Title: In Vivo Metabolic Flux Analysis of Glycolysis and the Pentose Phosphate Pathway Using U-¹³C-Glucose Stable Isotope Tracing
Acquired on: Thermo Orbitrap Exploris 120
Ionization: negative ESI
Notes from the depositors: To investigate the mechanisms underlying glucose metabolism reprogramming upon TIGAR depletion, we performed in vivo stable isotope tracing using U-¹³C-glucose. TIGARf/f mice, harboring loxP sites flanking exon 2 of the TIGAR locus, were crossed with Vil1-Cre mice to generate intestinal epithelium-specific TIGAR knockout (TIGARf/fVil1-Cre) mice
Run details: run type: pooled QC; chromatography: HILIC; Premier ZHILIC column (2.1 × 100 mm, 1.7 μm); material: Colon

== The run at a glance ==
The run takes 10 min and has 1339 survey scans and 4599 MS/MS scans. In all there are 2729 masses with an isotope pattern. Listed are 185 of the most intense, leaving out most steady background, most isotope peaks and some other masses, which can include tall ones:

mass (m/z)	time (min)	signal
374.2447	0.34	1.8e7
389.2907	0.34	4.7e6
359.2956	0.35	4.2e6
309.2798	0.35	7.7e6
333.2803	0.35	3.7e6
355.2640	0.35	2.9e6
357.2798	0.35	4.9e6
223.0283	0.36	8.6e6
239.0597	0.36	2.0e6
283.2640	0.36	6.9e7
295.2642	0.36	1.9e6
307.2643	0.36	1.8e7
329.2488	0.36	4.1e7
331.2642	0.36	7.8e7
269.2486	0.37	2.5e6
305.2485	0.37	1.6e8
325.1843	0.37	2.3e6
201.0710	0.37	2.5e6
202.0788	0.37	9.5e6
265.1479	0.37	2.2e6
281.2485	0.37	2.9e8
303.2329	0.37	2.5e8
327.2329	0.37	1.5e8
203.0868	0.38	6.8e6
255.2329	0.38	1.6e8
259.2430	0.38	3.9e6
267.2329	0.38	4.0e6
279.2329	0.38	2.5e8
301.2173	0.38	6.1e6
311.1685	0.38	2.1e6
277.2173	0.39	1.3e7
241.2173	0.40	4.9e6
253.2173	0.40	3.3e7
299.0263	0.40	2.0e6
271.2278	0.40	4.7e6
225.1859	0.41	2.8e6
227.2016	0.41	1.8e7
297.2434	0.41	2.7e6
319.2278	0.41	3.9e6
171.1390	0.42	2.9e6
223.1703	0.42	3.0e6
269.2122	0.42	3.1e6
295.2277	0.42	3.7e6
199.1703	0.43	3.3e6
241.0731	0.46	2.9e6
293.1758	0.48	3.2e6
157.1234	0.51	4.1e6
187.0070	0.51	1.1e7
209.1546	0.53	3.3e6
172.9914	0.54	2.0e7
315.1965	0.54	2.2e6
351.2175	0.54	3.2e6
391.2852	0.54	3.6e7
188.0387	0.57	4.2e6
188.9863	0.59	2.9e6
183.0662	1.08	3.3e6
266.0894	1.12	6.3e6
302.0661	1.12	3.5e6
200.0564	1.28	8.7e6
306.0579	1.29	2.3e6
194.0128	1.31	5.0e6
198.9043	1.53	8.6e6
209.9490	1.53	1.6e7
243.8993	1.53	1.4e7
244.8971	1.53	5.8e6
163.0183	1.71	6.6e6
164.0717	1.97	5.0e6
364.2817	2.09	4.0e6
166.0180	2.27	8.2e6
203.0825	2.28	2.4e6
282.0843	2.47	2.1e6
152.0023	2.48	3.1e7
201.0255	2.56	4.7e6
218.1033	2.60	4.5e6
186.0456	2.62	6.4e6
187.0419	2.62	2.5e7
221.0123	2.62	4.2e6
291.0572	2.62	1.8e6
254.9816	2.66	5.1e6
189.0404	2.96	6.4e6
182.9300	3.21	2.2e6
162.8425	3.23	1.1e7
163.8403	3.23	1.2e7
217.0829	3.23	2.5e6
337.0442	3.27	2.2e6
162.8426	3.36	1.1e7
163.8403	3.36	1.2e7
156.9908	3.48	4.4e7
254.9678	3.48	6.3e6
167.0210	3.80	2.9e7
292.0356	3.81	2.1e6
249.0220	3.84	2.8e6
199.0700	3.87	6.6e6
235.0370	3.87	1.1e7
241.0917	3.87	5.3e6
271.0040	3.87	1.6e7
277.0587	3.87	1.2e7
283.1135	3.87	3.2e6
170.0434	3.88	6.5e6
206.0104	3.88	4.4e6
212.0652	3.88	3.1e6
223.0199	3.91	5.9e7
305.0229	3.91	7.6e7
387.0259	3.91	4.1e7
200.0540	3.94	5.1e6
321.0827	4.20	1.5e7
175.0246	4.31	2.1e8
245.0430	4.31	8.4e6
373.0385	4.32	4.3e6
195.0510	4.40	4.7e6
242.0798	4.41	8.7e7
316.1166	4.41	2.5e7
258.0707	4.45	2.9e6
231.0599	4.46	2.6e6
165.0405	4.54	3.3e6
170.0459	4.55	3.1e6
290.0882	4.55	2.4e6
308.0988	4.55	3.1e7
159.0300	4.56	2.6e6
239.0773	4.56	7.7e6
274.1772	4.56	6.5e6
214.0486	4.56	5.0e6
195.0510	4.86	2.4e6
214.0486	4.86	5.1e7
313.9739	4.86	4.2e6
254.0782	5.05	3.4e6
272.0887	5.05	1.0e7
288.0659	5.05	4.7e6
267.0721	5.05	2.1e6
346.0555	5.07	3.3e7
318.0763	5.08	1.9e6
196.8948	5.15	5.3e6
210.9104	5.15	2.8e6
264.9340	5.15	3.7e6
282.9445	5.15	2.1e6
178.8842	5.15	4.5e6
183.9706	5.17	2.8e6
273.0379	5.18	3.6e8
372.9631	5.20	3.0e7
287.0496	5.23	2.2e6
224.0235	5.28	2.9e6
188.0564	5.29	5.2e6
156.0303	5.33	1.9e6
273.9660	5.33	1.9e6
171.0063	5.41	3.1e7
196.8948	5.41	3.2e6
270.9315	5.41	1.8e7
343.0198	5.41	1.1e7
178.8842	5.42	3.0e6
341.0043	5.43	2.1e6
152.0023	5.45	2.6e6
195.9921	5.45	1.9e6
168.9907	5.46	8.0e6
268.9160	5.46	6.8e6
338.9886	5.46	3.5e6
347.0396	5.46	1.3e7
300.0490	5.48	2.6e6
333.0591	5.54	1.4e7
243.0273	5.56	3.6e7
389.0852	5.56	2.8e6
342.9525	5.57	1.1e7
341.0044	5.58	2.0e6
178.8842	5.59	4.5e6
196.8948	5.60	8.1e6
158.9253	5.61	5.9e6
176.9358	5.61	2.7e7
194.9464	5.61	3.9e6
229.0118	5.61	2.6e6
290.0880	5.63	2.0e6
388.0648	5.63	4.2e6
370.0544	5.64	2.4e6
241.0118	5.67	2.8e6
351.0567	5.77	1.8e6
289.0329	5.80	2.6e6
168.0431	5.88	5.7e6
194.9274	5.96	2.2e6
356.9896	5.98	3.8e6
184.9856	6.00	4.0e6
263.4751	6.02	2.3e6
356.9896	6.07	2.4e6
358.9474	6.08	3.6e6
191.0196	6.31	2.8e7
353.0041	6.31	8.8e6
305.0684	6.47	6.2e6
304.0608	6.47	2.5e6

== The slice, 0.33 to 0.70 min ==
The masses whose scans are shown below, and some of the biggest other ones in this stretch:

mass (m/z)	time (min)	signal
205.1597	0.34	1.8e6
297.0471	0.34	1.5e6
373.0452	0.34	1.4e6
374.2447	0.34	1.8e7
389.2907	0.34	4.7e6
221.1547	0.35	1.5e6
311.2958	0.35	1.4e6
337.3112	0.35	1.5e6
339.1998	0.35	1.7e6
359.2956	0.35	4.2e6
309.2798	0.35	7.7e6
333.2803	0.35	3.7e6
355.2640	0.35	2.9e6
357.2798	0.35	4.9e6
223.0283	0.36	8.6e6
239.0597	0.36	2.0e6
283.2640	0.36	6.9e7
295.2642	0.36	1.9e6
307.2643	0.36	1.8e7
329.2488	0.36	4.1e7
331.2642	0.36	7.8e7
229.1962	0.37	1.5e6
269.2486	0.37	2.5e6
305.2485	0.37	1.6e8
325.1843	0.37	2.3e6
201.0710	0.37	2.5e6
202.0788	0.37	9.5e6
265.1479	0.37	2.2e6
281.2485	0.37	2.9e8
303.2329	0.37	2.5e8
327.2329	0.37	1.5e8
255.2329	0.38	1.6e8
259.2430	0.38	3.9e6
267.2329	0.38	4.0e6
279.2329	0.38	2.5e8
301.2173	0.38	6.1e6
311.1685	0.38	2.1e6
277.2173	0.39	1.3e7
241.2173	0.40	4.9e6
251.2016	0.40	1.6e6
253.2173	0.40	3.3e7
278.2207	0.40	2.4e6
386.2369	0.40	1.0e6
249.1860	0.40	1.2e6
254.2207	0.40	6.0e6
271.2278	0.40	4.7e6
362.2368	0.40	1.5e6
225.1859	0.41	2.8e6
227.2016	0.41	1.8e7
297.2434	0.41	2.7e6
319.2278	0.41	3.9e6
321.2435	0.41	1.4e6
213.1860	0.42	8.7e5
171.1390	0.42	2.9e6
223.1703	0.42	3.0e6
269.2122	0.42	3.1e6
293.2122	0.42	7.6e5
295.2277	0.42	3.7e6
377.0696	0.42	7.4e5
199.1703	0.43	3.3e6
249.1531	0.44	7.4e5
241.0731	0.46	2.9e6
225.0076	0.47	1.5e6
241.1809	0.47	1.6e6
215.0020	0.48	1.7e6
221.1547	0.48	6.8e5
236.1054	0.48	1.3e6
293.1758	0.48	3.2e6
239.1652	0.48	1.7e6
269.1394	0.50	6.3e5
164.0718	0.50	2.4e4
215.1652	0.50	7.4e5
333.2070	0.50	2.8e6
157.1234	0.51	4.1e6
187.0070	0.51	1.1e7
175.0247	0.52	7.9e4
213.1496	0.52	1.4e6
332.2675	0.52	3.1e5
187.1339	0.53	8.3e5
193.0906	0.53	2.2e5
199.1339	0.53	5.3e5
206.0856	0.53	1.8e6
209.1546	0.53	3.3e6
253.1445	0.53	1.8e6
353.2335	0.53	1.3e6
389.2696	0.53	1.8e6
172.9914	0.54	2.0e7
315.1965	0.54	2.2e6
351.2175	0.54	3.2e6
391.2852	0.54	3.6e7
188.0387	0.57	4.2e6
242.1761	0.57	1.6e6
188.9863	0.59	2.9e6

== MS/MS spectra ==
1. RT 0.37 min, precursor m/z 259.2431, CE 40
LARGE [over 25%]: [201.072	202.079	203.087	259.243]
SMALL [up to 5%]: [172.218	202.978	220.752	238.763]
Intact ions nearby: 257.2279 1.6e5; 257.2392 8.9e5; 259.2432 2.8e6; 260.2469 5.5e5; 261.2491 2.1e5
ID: Best ion formula, uncertain: C19H31-. Another ion of the same compound would help confirm this. Much of the strong signal is not assigned to this ion.

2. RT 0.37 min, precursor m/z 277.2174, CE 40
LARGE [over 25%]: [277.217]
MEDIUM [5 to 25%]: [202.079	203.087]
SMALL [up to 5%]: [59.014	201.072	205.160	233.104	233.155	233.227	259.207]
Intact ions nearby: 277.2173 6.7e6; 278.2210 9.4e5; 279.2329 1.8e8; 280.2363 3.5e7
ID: Likely formula C18H30O2 ([M-H]-, ion C18H29O2-).

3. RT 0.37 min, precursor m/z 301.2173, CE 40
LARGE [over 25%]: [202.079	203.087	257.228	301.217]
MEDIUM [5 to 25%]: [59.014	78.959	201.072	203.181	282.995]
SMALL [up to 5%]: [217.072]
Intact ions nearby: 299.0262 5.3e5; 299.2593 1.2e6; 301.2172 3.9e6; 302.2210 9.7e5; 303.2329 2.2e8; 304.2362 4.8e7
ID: Likely the lipid FA 20:5 (C20H30O2, [M-H]-).

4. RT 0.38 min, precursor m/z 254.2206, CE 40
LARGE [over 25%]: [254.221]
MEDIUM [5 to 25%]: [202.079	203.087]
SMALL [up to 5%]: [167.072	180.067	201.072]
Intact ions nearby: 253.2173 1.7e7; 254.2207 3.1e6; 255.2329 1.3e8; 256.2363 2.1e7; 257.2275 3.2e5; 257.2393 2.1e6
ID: Composition C16H29O2-; not identified further. The selected precursor is its M+1 isotope peak.

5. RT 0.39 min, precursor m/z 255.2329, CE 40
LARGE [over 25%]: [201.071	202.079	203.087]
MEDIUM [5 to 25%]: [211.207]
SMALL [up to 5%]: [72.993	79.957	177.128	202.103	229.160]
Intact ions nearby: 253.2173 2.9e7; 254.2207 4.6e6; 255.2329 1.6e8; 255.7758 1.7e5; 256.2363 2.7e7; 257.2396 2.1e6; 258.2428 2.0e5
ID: Likely formula C16H32O2 ([M-H]-, ion C16H31O2-). Much of the strong signal is not assigned to this ion.

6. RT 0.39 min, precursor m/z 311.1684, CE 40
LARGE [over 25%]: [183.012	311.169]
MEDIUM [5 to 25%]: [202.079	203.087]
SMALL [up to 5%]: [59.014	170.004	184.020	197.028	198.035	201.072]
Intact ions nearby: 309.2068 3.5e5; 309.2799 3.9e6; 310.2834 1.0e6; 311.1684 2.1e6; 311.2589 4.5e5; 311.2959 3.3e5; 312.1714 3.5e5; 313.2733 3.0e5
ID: Likely formula C17H28O3S ([M-H]-, ion C17H27O3S-). Likely class: Benzene and substituted derivatives.
Assigned peaks: 183.012: C8H7O3S- | 197.028: C9H9O3S- | 311.169: precursor
Ranked candidates for C17H28O3S [M-H]-: 4-undecan-3-ylbenzenesulfonic acid, CCCCCCCCC(CC)c1ccc(S(=O)(=O)O)cc1 (0.09) | C11-LAS, CCCCCCC(CCCC)c1ccc(S(=O)(=O)O)cc1 (0.06) | 4-undecan-2-ylbenzenesulfonic acid, CCCCCCCCCC(C)c1ccc(S(=O)(=O)O)cc1 (0.05) | 4-undecan-6-ylbenzenesulfonic acid, CCCCCC(CCCCC)c1ccc(S(=O)(=O)O)cc1 (0.04) | 4-undecan-4-ylbenzenesulfonic acid, CCCCCCCC(CCC)c1ccc(S(=O)(=O)O)cc1 (in silico) (0.03) | none of these (0.73)

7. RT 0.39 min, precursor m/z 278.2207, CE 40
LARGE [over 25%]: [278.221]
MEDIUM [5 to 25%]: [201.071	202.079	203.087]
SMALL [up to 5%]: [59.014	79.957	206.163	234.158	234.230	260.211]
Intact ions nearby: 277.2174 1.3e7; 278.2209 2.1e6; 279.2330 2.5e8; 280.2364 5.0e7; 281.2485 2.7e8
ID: Composition C18H29O2-; not identified further. The selected precursor is its M+1 isotope peak.

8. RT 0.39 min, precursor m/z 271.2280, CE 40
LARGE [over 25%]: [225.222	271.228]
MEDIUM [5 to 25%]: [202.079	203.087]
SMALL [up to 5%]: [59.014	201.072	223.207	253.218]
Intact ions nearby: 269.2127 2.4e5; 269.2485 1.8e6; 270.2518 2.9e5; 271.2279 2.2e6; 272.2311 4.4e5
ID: Composition C16H31O3-; not identified further. Likely class: Fatty Acyls.
Assigned peaks: 223.207: C15H27O- | 225.222: C15H29O- | 271.228: precursor

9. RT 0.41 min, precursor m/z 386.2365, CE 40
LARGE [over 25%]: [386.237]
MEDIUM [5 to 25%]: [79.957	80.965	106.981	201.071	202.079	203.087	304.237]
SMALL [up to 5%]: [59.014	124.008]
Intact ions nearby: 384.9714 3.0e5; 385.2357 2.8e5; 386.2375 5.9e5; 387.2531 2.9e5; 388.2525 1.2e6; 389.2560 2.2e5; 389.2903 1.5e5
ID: Formula candidates: C20H36NO4S- 0.81. The first would be C20H37NO4S as [M-H]-. If C20H36NO4S-: assigned ions: 124.008 C2H6NO3S-, 106.981 C2H3O3S-, 80.965 HO3S-, 59.014 C2H3O2-.

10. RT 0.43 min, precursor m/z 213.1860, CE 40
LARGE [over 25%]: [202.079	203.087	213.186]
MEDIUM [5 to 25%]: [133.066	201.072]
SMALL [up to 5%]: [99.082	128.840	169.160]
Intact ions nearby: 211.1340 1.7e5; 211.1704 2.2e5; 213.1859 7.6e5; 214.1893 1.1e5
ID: Best ion formula, uncertain: C13H25O2-.

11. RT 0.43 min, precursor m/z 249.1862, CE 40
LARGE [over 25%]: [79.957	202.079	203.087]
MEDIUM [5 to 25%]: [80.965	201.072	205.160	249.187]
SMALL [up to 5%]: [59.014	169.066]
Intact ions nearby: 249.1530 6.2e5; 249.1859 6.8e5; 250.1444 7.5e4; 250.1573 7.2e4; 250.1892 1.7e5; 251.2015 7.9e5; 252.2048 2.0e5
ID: Composition C16H25O2-; not identified further. Much of the strong signal is not assigned to this ion.

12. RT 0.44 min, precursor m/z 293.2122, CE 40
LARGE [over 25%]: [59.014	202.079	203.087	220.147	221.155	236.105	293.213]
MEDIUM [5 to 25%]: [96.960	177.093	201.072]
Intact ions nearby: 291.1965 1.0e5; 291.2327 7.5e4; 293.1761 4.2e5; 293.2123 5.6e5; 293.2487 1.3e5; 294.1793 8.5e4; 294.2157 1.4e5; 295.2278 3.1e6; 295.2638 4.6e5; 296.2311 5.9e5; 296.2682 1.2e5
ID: Likely formula C18H30O3 ([M-H]-, ion C18H29O3-).

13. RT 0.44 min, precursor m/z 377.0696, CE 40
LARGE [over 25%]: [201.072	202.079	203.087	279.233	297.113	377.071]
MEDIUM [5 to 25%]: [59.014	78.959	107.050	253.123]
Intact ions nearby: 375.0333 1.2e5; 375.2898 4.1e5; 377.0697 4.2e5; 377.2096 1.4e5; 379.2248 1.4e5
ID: Precursor loses SO3 to 297.113. Fragments with one fitting formula: 107.050 C7H7O-, 59.014 C2H3O2-.

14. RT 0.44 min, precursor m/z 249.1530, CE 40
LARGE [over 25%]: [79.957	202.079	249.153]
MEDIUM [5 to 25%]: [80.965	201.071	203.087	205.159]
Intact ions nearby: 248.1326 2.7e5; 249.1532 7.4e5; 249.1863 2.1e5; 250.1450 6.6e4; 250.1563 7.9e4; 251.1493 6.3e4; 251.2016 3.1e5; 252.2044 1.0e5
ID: [M-H]- of C12H26O3S; probably 1-dodecanesulfonic acid, CCCCCCCCCCCCS(=O)(=O)O or a near isomer.
Assigned peaks: 80.965: HO3S- | 249.153: precursor

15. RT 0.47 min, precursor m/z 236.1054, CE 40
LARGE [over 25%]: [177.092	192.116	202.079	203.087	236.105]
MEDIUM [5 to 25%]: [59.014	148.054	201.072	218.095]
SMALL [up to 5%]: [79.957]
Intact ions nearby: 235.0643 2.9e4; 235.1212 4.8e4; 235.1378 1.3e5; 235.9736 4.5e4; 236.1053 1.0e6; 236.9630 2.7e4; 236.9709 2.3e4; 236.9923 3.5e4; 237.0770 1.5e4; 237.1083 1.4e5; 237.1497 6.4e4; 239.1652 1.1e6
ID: Precursor loses H2O to 218.095, CO2 to 192.116. Fragments with one fitting formula: 59.014 C2H3O2-.

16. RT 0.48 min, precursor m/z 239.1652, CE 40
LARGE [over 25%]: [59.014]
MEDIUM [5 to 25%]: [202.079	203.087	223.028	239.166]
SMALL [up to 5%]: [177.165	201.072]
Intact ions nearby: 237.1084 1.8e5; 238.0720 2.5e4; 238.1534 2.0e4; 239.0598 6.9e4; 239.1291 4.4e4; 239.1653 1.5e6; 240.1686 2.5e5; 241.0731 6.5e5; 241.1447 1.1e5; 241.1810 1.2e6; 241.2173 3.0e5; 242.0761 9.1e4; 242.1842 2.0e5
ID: Likely formula C14H24O3 ([M-H]-, ion C14H23O3-).
Assigned peaks: 59.014: C2H3O2- | 239.166: precursor

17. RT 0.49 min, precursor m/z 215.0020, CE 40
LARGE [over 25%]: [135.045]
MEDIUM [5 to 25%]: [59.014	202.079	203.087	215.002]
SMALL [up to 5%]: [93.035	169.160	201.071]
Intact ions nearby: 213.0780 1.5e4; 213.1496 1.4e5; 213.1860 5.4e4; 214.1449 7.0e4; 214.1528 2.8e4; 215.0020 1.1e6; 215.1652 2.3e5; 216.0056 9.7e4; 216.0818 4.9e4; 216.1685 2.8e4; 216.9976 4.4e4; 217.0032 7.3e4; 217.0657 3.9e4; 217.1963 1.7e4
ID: Likely formula C8H8O5S ([M-H]-, ion C8H7O5S-). Likely class: Organic sulfuric acids and derivatives.
Assigned peaks: 59.014: C2H3O2- | 135.045: C8H7O2- | 215.002: precursor
Ranked candidates for C8H8O5S [M-H]-: (5-ethenyl-2-hydroxyphenyl)oxidanesulfonic acid, C=Cc1ccc(O)c(OS(=O)(=O)O)c1 (0.17) | none of these (0.83)

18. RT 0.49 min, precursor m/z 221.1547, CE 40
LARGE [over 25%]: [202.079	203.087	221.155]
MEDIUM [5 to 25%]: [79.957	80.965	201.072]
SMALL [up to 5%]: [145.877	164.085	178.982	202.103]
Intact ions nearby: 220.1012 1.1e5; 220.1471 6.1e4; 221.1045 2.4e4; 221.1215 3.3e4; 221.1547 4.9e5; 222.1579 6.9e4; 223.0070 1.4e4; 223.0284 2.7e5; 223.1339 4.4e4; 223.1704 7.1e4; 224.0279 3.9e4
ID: Best ion formula, uncertain: C14H21O2-. Possibly formed in the source.

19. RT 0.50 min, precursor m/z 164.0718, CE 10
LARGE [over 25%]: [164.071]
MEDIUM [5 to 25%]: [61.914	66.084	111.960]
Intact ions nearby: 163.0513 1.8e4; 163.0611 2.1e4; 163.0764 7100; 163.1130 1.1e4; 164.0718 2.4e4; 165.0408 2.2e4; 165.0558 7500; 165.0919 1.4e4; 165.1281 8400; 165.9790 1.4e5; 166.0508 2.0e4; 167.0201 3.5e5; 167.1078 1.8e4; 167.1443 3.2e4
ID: Best ion formula, uncertain: C9H10NO2-.

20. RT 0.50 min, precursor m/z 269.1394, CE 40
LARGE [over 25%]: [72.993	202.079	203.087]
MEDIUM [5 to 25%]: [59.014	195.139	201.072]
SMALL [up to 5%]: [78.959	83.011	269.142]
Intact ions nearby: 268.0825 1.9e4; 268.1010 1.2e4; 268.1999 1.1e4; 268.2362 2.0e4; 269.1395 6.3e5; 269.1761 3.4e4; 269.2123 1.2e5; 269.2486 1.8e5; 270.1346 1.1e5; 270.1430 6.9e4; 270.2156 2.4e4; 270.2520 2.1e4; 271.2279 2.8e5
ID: Precursor loses C2H2O3 to 195.139. Fragments with one fitting formula: 72.993 C2HO3-, 59.014 C2H3O2-.

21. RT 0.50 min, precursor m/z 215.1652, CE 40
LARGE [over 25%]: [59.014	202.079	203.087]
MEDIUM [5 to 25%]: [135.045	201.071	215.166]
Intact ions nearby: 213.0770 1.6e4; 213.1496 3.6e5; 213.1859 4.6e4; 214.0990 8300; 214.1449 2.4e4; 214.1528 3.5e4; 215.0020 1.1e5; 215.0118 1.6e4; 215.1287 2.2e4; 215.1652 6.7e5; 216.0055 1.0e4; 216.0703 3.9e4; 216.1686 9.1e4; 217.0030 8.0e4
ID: [M-H]- of C12H24O3; probably 3-hydroxylauric acid, CCCCCCCCCC(O)CC(=O)O or a near isomer.
Assigned peaks: 59.014: C2H3O2- | 215.166: precursor

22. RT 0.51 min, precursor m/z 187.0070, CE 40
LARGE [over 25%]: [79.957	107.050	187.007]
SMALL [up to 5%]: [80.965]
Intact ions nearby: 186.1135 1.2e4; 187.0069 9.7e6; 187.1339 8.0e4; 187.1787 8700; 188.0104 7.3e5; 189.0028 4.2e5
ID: [M-H]- of C7H8O4S, probably p-Cresol sulfate, Cc1ccc(OS(=O)(=O)O)cc1. Likely class: Organic sulfuric acids and derivatives.
Assigned peaks: 80.965: HO3S- | 107.050: C7H7O- (piece *Oc1ccc(C)cc1) | 187.007: precursor
Ranked candidates for C7H8O4S [M-H]-: p-Cresol sulfate, Cc1ccc(OS(=O)(=O)O)cc1 (0.74) | o-cresol sulfate, Cc1ccccc1OS(=O)(=O)O (0.05) | none of these (0.21)

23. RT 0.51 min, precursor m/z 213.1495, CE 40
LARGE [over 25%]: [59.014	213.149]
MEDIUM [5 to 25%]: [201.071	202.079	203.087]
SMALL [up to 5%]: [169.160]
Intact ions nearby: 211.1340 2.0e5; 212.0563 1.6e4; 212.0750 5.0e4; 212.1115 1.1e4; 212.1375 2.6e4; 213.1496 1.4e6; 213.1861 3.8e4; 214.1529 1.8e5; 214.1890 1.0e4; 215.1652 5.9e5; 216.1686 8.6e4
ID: Likely formula C12H22O3 ([M-H]-, ion C12H21O3-).
Assigned peaks: 59.014: C2H3O2- | 213.149: precursor

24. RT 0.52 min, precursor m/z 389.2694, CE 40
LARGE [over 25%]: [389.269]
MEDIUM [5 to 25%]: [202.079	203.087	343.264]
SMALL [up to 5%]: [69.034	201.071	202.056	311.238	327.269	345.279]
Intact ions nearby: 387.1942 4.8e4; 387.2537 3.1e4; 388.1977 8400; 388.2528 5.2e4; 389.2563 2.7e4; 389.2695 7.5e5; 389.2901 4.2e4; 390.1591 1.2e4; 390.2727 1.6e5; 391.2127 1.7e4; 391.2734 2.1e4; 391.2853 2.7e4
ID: Composition C24H37O4-; not identified further. Likely class: Steroids and steroid derivatives.
Assigned peaks: 69.034: C4H5O- | 311.238: C22H31O- | 327.269: C23H35O- | 343.264: C23H35O2- | 345.279: C23H37O2- | 389.269: precursor

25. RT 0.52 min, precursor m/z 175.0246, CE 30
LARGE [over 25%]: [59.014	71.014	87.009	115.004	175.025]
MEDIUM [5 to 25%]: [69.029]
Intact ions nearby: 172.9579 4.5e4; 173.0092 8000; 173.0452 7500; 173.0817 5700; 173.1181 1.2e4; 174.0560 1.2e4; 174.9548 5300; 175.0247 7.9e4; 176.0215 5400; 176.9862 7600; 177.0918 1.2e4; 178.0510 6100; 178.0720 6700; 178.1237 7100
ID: Composition C6H7O6-; not identified further. Likely class: Dihydrofurans.
Assigned peaks: 59.014: C2H3O2- | 71.014: C3H3O2- | 87.009: C3H3O3- | 115.004: C4H3O4- | 175.025: precursor

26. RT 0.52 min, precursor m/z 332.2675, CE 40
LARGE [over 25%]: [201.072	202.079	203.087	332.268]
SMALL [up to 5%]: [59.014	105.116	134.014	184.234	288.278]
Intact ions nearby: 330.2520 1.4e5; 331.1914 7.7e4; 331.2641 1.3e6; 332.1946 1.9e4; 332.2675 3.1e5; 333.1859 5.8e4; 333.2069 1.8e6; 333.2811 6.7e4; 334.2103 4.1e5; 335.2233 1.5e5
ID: Composition C22H35O2-; not identified further. The selected precursor is its M+1 isotope peak.

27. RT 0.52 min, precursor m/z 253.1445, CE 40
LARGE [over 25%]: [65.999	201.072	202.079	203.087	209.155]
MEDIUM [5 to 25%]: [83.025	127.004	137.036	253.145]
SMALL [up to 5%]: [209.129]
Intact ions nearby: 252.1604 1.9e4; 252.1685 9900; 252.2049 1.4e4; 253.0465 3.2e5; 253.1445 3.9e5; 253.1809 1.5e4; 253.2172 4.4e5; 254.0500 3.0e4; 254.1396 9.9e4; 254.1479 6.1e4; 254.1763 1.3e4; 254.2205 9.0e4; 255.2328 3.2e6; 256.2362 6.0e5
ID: Composition C14H21O4-; not identified further. The spectrum may be mixed.

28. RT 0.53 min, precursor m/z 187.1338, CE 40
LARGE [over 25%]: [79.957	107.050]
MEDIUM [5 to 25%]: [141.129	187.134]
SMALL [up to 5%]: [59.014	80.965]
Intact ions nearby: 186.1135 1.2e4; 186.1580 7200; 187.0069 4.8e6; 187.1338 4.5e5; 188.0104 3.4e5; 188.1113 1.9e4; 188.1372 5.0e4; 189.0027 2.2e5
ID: Composition C10H19O3-; not identified further.
Assigned peaks: 107.050: C7H7O- | 141.129: C9H17O- | 187.134: precursor

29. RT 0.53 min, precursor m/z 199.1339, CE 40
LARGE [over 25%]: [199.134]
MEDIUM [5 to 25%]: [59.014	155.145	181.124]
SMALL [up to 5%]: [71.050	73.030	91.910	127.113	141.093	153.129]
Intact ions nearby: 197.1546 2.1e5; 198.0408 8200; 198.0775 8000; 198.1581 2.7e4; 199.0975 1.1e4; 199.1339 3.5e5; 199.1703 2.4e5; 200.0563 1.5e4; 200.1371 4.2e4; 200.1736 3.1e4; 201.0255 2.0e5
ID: Composition C11H19O3-; not identified further.
Assigned peaks: 59.014: C2H3O2- | 71.050: C4H7O- | 73.030: C3H5O2- | 127.113: C8H15O- | 141.093: C8H13O2- | 153.129: C10H17O- | 155.145: C10H19O- | 181.124: C11H17O2- | 199.134: precursor

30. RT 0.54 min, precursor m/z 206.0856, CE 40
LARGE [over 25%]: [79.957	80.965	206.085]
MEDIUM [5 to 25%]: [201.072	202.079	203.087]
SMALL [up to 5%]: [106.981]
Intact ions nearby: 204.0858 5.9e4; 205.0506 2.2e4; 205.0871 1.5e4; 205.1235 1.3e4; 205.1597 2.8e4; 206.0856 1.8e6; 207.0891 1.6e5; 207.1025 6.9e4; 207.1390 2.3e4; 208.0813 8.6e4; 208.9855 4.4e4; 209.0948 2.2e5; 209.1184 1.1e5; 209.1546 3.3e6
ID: Likely formula C8H17NO3S ([M-H]-, ion C8H16NO3S-).
Assigned peaks: 80.965: HO3S- | 206.085: precursor
Ranked candidates for C8H17NO3S [M-H]-: 1-(cyclohexylamino)ethanesulfonic acid, CC(NC1CCCCC1)S(=O)(=O)O (0.08) | CHES, O=S(=O)(O)CCNC1CCCCC1 (0.06) | none of these (0.86)

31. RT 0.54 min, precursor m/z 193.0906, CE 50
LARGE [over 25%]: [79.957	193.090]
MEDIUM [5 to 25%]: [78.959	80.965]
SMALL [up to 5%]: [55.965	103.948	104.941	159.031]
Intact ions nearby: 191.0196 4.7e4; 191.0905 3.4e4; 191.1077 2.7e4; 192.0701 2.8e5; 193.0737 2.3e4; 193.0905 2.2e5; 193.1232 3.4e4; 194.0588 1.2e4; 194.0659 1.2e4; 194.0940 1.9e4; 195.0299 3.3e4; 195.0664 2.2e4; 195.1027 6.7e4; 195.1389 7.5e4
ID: Likely formula C8H18O3S ([M-H]-, ion C8H17O3S-). Likely class: Organic sulfonic acids and derivatives. This scan alone may not settle the call.
Assigned peaks: 80.965: HO3S- | 193.090: precursor
Ranked candidates for C8H18O3S [M-H]-: octane-1-sulfonic acid, CCCCCCCCS(=O)(=O)O (0.43) | none of these (0.57)

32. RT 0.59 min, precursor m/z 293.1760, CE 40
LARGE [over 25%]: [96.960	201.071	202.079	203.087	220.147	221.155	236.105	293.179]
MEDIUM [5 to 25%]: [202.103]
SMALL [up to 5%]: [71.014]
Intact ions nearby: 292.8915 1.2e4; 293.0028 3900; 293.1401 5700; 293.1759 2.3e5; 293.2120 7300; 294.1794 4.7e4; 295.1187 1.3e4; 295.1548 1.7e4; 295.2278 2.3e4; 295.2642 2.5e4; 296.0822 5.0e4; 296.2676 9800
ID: Best ion formula, uncertain: C17H25O4-. Much of the strong signal is not assigned to this ion.

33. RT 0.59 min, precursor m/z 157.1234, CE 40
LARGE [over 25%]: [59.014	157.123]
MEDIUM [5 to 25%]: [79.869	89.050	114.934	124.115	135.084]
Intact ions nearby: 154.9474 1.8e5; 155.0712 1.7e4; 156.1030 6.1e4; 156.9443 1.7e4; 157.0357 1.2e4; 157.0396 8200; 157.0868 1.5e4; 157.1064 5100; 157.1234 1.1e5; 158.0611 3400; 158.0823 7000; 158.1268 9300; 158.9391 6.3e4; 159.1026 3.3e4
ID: Likely formula C9H18O2 ([M-H]-, ion C9H17O2-).
Assigned peaks: 59.014: C2H3O2- | 157.123: precursor
Ranked candidates for C9H18O2 [M-H]-: Heptyl acetate, CCCCCCCOC(C)=O (0.21) | none of these (0.79)

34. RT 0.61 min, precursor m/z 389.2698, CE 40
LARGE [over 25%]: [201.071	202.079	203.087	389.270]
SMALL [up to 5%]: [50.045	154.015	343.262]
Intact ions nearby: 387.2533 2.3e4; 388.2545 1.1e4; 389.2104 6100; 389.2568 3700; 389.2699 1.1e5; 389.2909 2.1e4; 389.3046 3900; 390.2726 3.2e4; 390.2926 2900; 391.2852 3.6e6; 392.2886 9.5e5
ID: Composition C24H37O4-; not identified further.

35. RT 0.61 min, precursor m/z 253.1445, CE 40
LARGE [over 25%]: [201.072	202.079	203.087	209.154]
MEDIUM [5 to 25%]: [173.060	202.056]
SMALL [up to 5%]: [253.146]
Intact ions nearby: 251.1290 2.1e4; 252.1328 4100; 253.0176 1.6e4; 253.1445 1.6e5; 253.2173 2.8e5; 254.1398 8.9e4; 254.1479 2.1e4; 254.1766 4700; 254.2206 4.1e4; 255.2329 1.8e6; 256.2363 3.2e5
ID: Composition C14H21O4-; not identified further. This scan alone may not settle the call. Much of the strong signal is not assigned to this ion. The spectrum may be mixed.

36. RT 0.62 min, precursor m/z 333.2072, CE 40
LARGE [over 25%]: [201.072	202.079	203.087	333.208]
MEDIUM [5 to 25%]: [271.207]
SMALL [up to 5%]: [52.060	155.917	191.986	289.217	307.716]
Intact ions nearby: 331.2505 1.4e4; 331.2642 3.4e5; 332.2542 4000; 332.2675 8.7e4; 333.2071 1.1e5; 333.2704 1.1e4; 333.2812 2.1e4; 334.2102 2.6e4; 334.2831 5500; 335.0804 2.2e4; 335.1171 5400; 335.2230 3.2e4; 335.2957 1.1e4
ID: Best ion formula, uncertain: C20H29O4-. Much of the strong signal is not assigned to this ion.

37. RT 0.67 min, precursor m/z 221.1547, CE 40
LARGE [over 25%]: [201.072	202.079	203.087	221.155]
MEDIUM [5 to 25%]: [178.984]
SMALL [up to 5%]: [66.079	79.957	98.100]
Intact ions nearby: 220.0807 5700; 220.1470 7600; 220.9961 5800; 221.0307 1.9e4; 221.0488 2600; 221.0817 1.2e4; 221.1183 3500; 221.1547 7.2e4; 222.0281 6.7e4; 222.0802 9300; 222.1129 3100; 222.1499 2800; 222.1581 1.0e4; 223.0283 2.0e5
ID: Appears at about the same time as scan 32, whose fragments include this mass, so it may be a piece broken off in the ion source. From this scan alone: Best ion formula, uncertain: C14H21O2-. Much of the strong signal is not assigned to this ion.

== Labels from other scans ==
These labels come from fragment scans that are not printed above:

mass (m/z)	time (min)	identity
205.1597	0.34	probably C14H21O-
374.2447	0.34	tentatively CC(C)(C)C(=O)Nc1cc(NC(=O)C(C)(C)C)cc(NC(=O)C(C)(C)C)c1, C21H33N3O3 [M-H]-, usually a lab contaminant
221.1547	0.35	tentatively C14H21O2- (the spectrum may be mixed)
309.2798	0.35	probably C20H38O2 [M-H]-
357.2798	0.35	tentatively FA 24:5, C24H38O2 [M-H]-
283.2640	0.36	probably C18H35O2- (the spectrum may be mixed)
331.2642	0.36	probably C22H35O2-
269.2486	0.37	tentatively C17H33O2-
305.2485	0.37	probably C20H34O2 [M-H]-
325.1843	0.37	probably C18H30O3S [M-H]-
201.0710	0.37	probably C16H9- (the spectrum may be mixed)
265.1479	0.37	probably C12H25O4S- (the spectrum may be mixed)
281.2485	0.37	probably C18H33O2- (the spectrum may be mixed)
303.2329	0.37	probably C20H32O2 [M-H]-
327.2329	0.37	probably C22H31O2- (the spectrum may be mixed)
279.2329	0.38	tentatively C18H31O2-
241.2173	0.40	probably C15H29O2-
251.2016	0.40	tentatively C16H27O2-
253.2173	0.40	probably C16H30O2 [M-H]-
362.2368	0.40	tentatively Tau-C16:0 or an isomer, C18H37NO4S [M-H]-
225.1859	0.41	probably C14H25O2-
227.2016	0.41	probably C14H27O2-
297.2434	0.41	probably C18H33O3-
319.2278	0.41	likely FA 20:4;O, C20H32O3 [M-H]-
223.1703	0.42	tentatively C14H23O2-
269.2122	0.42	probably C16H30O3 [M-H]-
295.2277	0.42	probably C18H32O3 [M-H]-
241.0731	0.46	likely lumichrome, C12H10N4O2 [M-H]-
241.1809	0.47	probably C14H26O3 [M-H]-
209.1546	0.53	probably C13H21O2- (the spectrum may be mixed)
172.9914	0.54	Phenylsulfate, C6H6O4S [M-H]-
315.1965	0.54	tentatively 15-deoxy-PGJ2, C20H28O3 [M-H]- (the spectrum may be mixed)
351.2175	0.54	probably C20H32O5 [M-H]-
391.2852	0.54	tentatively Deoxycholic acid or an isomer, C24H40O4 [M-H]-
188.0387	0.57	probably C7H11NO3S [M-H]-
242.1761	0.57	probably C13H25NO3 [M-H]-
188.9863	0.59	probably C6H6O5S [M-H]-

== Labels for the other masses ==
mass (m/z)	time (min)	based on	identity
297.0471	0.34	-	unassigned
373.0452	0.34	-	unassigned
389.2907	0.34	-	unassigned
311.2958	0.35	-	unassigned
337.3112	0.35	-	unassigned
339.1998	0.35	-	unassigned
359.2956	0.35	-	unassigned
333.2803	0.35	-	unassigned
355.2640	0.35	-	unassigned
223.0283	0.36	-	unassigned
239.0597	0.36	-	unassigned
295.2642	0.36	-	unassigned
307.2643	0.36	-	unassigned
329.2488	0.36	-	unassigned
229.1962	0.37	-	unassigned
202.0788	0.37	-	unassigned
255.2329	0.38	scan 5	probably C16H32O2 [M-H]- (the spectrum may be mixed)
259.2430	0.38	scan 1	tentatively C19H31- (the spectrum may be mixed)
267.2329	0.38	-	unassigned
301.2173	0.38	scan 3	likely FA 20:5, C20H30O2 [M-H]-
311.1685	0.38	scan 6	probably C17H28O3S [M-H]-
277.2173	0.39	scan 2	probably C18H30O2 [M-H]-
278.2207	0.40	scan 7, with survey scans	probably an isotope peak of 277.2173
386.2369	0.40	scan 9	unassigned
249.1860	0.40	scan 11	probably C16H25O2- (the spectrum may be mixed)
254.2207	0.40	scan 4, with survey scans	probably an isotope peak of 253.2173
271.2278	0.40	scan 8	C16H31O3-
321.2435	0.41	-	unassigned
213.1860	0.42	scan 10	tentatively C13H25O2-
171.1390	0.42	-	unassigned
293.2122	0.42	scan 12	probably C18H30O3 [M-H]-
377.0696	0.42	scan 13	unassigned
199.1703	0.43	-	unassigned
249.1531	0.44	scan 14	likely 1-dodecanesulfonic acid or an isomer, C12H26O3S [M-H]-, usually a lab contaminant
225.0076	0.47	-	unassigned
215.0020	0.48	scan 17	probably C8H8O5S [M-H]-
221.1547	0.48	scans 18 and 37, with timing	C14H21O2-, probably an in-source fragment of the molecule that gives 293.1758 (tentatively C17H25O4-)
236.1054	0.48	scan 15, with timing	probably an in-source fragment of the molecule that gives 293.1758 (tentatively C17H25O4-)
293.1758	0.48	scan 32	tentatively C17H25O4- (the spectrum may be mixed)
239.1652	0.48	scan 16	probably C14H24O3 [M-H]-
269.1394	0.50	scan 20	unassigned
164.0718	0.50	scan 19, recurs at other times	tentatively C9H10NO2- (perhaps background, or a peak's tail)
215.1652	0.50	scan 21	likely 3-hydroxylauric acid or an isomer, C12H24O3 [M-H]-
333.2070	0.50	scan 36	tentatively C20H29O4- (the spectrum may be mixed)
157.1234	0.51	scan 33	probably C9H18O2 [M-H]-
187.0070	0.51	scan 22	likely p-Cresol sulfate, C7H8O4S [M-H]-
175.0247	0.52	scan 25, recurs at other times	C6H7O6- (perhaps background, or a peak's tail)
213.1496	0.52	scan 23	probably C12H22O3 [M-H]-
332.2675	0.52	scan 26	perhaps an isotope peak of C22H35O2-
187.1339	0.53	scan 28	C10H19O3-
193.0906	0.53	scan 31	probably C8H18O3S [M-H]-
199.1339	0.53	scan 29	C11H19O3-
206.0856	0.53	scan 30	probably C8H17NO3S [M-H]-
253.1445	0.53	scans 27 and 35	probably C14H21O4- (the spectrum may be mixed)
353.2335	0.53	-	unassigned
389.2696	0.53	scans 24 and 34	C24H37O4-